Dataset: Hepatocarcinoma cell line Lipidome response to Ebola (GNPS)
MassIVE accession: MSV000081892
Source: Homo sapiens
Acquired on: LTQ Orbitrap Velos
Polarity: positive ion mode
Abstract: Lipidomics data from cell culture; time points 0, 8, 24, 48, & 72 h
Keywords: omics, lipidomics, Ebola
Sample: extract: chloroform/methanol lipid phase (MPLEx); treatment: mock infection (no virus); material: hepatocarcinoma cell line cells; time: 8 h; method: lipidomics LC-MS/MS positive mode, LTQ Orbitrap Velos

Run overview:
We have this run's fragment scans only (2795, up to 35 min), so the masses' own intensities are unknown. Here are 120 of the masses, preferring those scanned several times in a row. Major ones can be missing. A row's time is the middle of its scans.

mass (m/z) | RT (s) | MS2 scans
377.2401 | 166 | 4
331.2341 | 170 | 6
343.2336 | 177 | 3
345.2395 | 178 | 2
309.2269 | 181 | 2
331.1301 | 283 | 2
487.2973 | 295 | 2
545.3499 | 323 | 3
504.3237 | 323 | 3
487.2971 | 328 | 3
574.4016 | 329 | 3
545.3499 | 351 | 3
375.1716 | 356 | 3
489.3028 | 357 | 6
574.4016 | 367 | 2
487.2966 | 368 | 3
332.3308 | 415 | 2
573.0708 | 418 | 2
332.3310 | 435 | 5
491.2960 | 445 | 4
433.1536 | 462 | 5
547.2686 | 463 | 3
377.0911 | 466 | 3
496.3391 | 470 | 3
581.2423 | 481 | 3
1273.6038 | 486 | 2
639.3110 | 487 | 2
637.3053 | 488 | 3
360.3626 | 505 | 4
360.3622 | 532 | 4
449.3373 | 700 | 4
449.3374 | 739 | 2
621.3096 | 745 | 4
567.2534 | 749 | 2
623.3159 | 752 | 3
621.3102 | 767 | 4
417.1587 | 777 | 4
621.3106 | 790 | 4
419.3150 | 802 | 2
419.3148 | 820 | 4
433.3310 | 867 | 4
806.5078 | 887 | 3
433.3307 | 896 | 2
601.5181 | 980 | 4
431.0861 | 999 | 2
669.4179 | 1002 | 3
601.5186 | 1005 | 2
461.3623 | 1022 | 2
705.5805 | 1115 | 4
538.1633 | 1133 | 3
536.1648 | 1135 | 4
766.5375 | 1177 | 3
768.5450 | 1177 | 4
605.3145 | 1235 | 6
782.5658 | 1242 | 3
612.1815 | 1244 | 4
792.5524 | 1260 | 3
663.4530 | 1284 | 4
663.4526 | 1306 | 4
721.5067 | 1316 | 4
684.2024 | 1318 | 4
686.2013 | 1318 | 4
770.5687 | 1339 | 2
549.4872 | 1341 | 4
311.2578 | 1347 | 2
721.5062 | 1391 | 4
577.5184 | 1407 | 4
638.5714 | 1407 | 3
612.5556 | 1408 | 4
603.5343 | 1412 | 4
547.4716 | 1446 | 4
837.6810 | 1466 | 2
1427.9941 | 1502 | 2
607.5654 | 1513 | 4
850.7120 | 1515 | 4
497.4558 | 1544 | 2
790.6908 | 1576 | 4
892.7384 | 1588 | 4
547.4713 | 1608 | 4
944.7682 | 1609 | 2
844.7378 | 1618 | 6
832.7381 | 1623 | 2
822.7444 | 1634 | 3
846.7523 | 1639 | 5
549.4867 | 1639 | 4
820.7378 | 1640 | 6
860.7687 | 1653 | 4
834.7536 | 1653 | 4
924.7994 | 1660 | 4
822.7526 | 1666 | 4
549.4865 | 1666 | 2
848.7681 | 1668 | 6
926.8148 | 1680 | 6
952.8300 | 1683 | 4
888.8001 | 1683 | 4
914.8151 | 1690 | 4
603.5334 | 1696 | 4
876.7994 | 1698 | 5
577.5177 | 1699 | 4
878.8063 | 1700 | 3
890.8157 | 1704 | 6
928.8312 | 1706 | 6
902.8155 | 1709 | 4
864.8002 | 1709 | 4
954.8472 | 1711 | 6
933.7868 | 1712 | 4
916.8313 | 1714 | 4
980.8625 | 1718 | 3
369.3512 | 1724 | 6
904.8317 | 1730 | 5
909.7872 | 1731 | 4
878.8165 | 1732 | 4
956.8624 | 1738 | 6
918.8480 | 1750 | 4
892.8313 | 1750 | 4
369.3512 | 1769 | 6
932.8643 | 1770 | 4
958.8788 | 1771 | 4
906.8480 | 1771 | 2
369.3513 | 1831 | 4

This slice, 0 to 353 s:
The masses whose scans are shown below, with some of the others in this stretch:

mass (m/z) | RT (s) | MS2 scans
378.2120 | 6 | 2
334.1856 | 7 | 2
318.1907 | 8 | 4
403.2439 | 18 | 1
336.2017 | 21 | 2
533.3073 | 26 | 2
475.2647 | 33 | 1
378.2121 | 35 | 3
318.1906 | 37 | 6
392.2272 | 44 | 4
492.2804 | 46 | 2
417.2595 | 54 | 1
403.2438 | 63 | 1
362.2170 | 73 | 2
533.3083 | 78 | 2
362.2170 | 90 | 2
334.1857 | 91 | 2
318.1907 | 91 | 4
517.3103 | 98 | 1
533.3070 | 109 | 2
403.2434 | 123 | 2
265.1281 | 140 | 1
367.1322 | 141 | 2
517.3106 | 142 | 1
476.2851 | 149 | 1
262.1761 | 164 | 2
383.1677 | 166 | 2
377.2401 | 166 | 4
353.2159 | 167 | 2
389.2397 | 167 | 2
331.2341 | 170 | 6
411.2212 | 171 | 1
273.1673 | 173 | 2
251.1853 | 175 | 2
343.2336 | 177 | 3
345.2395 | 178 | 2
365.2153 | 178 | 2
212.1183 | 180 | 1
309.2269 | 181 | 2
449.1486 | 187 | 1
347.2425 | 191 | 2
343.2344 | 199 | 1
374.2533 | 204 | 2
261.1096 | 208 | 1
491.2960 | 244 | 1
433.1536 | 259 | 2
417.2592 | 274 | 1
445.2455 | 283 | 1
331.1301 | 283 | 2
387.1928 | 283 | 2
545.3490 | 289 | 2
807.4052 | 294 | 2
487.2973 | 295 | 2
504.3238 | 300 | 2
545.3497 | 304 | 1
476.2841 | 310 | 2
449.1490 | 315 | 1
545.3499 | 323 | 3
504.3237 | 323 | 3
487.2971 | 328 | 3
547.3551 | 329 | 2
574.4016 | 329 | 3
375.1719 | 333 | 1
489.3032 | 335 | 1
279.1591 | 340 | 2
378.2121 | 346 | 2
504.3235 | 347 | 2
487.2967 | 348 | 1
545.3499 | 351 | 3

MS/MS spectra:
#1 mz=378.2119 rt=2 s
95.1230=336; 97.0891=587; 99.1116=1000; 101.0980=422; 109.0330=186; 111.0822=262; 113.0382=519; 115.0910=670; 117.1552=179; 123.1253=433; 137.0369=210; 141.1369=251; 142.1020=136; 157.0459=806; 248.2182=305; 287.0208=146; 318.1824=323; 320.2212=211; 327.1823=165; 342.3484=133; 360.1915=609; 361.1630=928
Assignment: Small ions: 113.0382 C9H5+.

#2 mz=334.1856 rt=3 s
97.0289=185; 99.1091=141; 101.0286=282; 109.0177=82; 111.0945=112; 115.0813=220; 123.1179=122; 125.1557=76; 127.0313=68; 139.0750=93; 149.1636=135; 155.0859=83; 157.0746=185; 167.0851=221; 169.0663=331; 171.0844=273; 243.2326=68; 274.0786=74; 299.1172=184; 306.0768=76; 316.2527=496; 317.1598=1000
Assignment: Best ion formula, uncertain: C15H28NO7+.

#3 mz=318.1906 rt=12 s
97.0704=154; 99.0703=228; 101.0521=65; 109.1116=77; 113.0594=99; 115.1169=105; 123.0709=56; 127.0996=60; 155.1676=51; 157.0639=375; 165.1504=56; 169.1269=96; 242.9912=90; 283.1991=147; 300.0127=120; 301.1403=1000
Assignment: Composition C15H28NO6+; not identified further. A better scan would help confirm this. Much of the strong signal is not assigned to this ion.

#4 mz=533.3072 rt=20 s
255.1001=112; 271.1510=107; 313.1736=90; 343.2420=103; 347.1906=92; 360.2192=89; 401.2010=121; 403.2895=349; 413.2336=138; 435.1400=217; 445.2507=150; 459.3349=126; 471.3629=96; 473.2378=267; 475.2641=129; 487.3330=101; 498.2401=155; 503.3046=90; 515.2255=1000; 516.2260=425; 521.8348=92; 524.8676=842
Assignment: Best ion formula, uncertain: C28H46NaO8+. A better scan would help confirm this. Much of the strong signal is not assigned to this ion.

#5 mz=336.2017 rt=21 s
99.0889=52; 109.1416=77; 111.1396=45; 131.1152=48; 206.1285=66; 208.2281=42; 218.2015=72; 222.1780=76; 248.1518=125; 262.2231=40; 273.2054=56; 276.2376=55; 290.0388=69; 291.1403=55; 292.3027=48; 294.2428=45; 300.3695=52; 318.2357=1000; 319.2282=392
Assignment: Best ion formula, uncertain: C15H30NO7+. Another ion of the same compound would help confirm this. Much of the strong signal is not assigned to this ion.

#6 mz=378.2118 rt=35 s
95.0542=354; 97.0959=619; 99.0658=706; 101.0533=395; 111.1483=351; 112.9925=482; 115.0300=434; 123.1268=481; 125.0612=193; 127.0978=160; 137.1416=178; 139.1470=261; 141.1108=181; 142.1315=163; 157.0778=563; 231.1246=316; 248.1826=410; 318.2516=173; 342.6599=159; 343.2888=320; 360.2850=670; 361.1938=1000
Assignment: Small ions: 127.0978 C5H11N4+.

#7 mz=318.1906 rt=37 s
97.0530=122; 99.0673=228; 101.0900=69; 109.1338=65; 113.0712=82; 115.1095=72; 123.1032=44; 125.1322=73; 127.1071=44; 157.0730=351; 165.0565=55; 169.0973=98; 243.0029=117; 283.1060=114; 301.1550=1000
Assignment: Composition C15H28NO6+; not identified further. A better scan would help confirm this.

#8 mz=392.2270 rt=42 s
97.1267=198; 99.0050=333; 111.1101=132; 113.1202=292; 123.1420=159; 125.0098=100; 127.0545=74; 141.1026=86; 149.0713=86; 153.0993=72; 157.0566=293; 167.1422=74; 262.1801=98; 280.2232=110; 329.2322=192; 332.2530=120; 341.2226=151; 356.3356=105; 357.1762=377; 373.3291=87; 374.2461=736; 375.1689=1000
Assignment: Small ions: 141.1026 C7H13N2O+, 127.0545 C10H7+.

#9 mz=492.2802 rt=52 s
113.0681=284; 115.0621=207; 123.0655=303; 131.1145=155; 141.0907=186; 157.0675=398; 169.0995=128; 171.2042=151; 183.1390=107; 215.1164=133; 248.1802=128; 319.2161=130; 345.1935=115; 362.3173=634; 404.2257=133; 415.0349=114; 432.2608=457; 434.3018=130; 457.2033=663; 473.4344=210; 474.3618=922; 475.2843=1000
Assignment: Mass differences fit C2H4O2 to 432.2608. Small ions: 141.0907 C8H13O2+, 123.0655 C4H11O4+.

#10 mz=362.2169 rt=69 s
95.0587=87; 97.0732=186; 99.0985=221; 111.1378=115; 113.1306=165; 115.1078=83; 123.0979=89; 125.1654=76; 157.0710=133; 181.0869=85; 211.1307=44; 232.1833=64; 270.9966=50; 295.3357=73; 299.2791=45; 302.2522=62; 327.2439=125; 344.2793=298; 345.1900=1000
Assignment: Mass differences fit NH3 to 345.1900. Ranked ion formulas (unconfirmed): C17H32NO7+, score 0.14.

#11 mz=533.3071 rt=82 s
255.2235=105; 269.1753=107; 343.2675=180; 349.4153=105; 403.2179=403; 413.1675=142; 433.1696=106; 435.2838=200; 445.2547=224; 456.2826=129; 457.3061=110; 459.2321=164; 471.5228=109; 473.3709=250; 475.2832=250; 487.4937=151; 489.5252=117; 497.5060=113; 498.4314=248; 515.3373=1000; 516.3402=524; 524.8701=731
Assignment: Best ion formula, uncertain: C28H46NaO8+. A better scan would help confirm this. Much of the strong signal is not assigned to this ion.

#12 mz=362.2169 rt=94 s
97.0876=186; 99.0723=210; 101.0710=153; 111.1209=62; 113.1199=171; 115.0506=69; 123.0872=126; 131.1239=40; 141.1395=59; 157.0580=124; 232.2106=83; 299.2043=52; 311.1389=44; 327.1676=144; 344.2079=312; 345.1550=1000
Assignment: Mass differences fit H2O to 344.2079. Small ions: 115.0506 C4H7N2O2+, 101.0710 C4H9N2O+.

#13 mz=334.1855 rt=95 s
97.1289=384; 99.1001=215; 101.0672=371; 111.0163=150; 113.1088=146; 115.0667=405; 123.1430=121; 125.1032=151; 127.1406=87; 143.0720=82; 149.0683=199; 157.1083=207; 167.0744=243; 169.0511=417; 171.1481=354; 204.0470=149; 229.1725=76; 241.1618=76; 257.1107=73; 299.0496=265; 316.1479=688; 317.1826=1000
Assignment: Small ions: 157.1083 C6H13N4O+.

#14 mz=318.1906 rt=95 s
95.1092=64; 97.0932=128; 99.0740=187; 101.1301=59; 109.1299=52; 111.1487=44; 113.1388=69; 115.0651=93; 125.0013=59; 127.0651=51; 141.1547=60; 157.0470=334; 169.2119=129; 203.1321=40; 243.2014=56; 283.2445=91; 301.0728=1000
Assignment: Composition C15H28NO6+; not identified further. A better scan would help confirm this. Much of the strong signal is not assigned to this ion.

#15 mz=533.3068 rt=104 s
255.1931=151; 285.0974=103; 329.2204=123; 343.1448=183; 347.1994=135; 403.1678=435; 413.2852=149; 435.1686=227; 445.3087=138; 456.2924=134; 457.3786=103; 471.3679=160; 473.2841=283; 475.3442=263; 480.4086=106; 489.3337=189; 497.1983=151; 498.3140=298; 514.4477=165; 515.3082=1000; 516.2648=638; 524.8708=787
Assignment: Best ion formula, uncertain: C28H46NaO8+. A better scan would help confirm this. Much of the strong signal is not assigned to this ion.

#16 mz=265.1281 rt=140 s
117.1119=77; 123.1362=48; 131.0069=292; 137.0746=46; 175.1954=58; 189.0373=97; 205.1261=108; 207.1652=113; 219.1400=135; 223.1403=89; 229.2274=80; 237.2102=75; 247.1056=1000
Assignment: Composition C11H21O7+; not identified further. Another ion of the same compound would help confirm this. Much of the strong signal is not assigned to this ion.

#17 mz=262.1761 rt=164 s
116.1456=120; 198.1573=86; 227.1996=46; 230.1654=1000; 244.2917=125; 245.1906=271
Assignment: Best ion formula, uncertain: C11H24N3O4+. A better scan would help confirm this. Much of the strong signal is not assigned to this ion.

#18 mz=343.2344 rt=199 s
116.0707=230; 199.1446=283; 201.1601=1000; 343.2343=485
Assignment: Small ions: 116.0707 C5H10NO2+. Ranked ion formulas (unconfirmed): C16H31N4O4+, score 0.09.

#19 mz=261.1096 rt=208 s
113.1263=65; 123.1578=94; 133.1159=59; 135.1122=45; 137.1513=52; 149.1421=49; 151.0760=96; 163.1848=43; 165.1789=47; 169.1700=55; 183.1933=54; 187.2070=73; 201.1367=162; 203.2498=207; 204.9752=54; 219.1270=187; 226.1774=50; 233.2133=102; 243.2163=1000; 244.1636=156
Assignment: Small ions: 151.0760 C9H11O2+.

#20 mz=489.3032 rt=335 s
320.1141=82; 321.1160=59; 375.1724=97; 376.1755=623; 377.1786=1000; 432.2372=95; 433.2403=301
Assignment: Best ion formula, uncertain: C29H44O4P+. The selected precursor is its M+2 isotope peak.

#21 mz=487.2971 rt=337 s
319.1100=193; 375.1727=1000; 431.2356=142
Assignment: [M+H]+ of C29H43O4P; best candidate, uncertain: CC(C)(C)c1cc2c(c(C(C)(C)C)c1)OP(=O)(O)Oc1c(cc(C(C)(C)C)cc1C(C)(C)C)C2. Likely class: Organic phosphoric acids and derivatives.
Chance of each structure for C29H43O4P [M+H]+:
  CC(C)(C)c1cc2c(c(C(C)(C)C)c1)OP(=O)(O)Oc1c(cc(C(C)(C)C)cc1C(C)(C)C)C2: 0.54
  CC(C)(C)c1ccc2c(C(C)(C)C)c1Cc1c(C(C)(C)C)ccc(c1C(C)(C)C)OP(=O)(O)O2: 0.04
  COP1(=O)Oc2c(cc(C(C)(C)C)cc2C(C)(C)C)-c2cc(C(C)(C)C)cc(C(C)(C)C)c2O1: 0.04
  CC(C)(C)c1cc2c(c(C(C)(C)C)c1)Cc1c(cc(C(C)(C)C)cc1C(C)(C)C)OP(=O)(O)O2: 0.04
  not listed: 0.34
Annotated peaks:
  319.1100 = C17H20O4P+
  375.1727 = C21H28O4P+
  431.2356 = C25H36O4P+ (C4H8 lost)

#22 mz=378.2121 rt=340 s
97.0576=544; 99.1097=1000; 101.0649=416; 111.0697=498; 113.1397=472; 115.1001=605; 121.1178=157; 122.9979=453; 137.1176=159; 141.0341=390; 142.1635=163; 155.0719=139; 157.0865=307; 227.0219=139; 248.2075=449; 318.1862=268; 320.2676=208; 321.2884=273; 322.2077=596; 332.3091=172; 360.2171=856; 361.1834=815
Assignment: Small ions: 157.0865 C8H13O3+.

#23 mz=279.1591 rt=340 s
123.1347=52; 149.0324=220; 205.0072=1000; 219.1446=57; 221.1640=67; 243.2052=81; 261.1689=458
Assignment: Composition C16H23O4+; not identified further. A better scan would help confirm this. Much of the strong signal is not assigned to this ion.

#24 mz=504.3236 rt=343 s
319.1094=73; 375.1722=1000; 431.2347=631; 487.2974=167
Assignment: Best ion formula, uncertain: C29H47NO4P+.
Chance of each structure for C29H43O4P [M+NH4]+:
  CC(C)(C)c1cc2c(c(C(C)(C)C)c1)OP(=O)(O)Oc1c(cc(C(C)(C)C)cc1C(C)(C)C)C2: 0.47
  not listed: 0.53
Annotated peaks:
  319.1094 = C17H20O4P+
  375.1722 = C21H28O4P+
  431.2347 = C25H36O4P+ (C4H11N lost)
  487.2974 = C29H44O4P+ (NH3 lost)

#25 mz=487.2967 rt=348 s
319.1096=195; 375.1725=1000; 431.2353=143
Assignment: [M+H]+ of C29H43O4P; best candidate, uncertain: CC(C)(C)c1cc2c(c(C(C)(C)C)c1)OP(=O)(O)Oc1c(cc(C(C)(C)C)cc1C(C)(C)C)C2. Likely class: Organic phosphoric acids and derivatives.
Chance of each structure for C29H43O4P [M+H]+:
  CC(C)(C)c1cc2c(c(C(C)(C)C)c1)OP(=O)(O)Oc1c(cc(C(C)(C)C)cc1C(C)(C)C)C2: 0.54
  CC(C)(C)c1ccc2c(C(C)(C)C)c1Cc1c(C(C)(C)C)ccc(c1C(C)(C)C)OP(=O)(O)O2: 0.04
  COP1(=O)Oc2c(cc(C(C)(C)C)cc2C(C)(C)C)-c2cc(C(C)(C)C)cc(C(C)(C)C)c2O1: 0.04
  CC(C)(C)c1cc2c(c(C(C)(C)C)c1)Cc1c(cc(C(C)(C)C)cc1C(C)(C)C)OP(=O)(O)O2: 0.04
  not listed: 0.34
Annotated peaks:
  319.1096 = C17H20O4P+
  375.1725 = C21H28O4P+
  431.2353 = C25H36O4P+ (C4H8 lost)

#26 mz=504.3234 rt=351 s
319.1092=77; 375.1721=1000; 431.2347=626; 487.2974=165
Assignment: Comes out with scan 25, and together they fit one molecule, C29H43O4P, as [M+H]+ there and [M+NH4]+ here. So this ion is probably C29H47NO4P+.
Chance of each structure for C29H43O4P [M+NH4]+:
  CC(C)(C)c1cc2c(c(C(C)(C)C)c1)OP(=O)(O)Oc1c(cc(C(C)(C)C)cc1C(C)(C)C)C2: 0.47
  not listed: 0.53
Annotated peaks:
  319.1092 = C17H20O4P+
  375.1721 = C21H28O4P+
  431.2347 = C25H36O4P+ (C4H11N lost)
  487.2974 = C29H44O4P+ (NH3 lost)

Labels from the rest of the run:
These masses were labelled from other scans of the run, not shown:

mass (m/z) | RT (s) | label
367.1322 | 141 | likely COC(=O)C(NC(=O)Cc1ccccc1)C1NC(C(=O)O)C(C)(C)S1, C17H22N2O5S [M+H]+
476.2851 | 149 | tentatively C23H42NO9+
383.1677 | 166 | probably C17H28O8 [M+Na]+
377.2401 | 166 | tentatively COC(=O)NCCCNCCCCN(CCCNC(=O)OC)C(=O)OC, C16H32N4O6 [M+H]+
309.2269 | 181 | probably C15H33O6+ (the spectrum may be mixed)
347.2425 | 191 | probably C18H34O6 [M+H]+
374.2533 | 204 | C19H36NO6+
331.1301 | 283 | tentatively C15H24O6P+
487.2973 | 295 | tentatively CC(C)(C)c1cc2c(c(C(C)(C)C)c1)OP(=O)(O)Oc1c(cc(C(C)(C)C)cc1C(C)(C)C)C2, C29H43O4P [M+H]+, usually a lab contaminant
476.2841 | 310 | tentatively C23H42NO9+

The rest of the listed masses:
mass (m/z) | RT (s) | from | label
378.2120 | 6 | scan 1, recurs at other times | no label (perhaps background, or a peak's tail)
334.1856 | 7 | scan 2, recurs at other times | tentatively C15H28NO7+ (perhaps background, or a peak's tail)
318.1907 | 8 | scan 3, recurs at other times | probably C15H28NO6+ (the spectrum may be mixed) (perhaps background, or a peak's tail)
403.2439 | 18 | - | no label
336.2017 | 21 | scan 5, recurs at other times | tentatively C15H30NO7+ (the spectrum may be mixed) (perhaps background, or a peak's tail)
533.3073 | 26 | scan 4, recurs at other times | tentatively C28H46NaO8+ (the spectrum may be mixed) (perhaps background, or a peak's tail)
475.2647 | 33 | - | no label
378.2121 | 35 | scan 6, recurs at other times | no label (perhaps background, or a peak's tail)
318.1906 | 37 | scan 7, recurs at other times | probably C15H28NO6+ (perhaps background, or a peak's tail)
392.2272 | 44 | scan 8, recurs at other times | no label (perhaps background, or a peak's tail)
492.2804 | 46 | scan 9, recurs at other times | no label (perhaps background, or a peak's tail)
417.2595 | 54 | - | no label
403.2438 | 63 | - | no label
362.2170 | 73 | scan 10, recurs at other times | no label (perhaps background, or a peak's tail)
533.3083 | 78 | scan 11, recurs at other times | tentatively C28H46NaO8+ (the spectrum may be mixed) (perhaps background, or a peak's tail)
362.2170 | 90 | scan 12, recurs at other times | no label (perhaps background, or a peak's tail)
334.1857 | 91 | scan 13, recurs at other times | no label (perhaps background, or a peak's tail)
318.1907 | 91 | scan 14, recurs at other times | probably C15H28NO6+ (the spectrum may be mixed) (perhaps background, or a peak's tail)
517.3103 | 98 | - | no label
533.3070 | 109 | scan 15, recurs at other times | tentatively C28H46NaO8+ (the spectrum may be mixed) (perhaps background, or a peak's tail)
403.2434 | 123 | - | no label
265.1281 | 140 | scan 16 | probably C11H21O7+ (the spectrum may be mixed)
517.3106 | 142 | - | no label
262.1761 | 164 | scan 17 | tentatively C11H24N3O4+ (the spectrum may be mixed)
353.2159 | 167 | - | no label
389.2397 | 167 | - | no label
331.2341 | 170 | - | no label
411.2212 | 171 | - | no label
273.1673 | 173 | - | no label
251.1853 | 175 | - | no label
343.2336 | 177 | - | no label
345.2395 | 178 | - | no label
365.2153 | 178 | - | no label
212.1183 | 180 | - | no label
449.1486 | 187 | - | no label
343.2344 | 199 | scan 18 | no label
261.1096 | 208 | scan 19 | no label
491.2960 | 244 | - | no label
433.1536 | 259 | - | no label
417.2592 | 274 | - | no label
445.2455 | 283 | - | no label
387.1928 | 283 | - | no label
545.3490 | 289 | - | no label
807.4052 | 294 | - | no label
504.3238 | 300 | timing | probably [M+NH4]+ of the molecule that gives 487.2973 (C29H43O4P), usually a lab contaminant
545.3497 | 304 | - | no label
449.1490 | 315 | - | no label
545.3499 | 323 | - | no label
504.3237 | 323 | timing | probably [M+NH4]+ of the molecule that gives 487.2971 (C29H43O4P), usually a lab contaminant
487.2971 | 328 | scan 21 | tentatively CC(C)(C)c1cc2c(c(C(C)(C)C)c1)OP(=O)(O)Oc1c(cc(C(C)(C)C)cc1C(C)(C)C)C2, C29H43O4P [M+H]+, usually a lab contaminant
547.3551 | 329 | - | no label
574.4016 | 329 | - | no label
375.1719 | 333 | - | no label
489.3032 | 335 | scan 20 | perhaps an isotope peak of C29H44O4P+
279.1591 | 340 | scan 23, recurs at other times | probably C16H23O4+ (the spectrum may be mixed) (perhaps background, or a peak's tail)
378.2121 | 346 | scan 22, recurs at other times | no label (perhaps background, or a peak's tail)
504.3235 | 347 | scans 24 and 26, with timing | probably [M+NH4]+ of the molecule that gives 487.2967 (C29H43O4P), usually a lab contaminant
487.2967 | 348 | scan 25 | tentatively CC(C)(C)c1cc2c(c(C(C)(C)C)c1)OP(=O)(O)Oc1c(cc(C(C)(C)C)cc1C(C)(C)C)C2, C29H43O4P [M+H]+, usually a lab contaminant
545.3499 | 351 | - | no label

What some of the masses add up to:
- At 295 s, 2 masses probably come from one molecule, tentatively CC(C)(C)c1cc2c(c(C(C)(C)C)c1)OP(=O)(O)Oc1c(cc(C(C)(C)C)cc1C(C)(C)C)C2 (C29H43O4P), usually a lab contaminant: 487.2973 [M+H]+ and 504.3238 [M+NH4]+.
- At 328 s, 2 masses probably come from one molecule, tentatively CC(C)(C)c1cc2c(c(C(C)(C)C)c1)OP(=O)(O)Oc1c(cc(C(C)(C)C)cc1C(C)(C)C)C2 (C29H43O4P), usually a lab contaminant: 487.2971 [M+H]+ and 504.3237 [M+NH4]+.
- At 348 s, 2 masses probably come from one molecule, tentatively CC(C)(C)c1cc2c(c(C(C)(C)C)c1)OP(=O)(O)Oc1c(cc(C(C)(C)C)cc1C(C)(C)C)C2 (C29H43O4P), usually a lab contaminant: 487.2967 [M+H]+ and 504.3235 [M+NH4]+.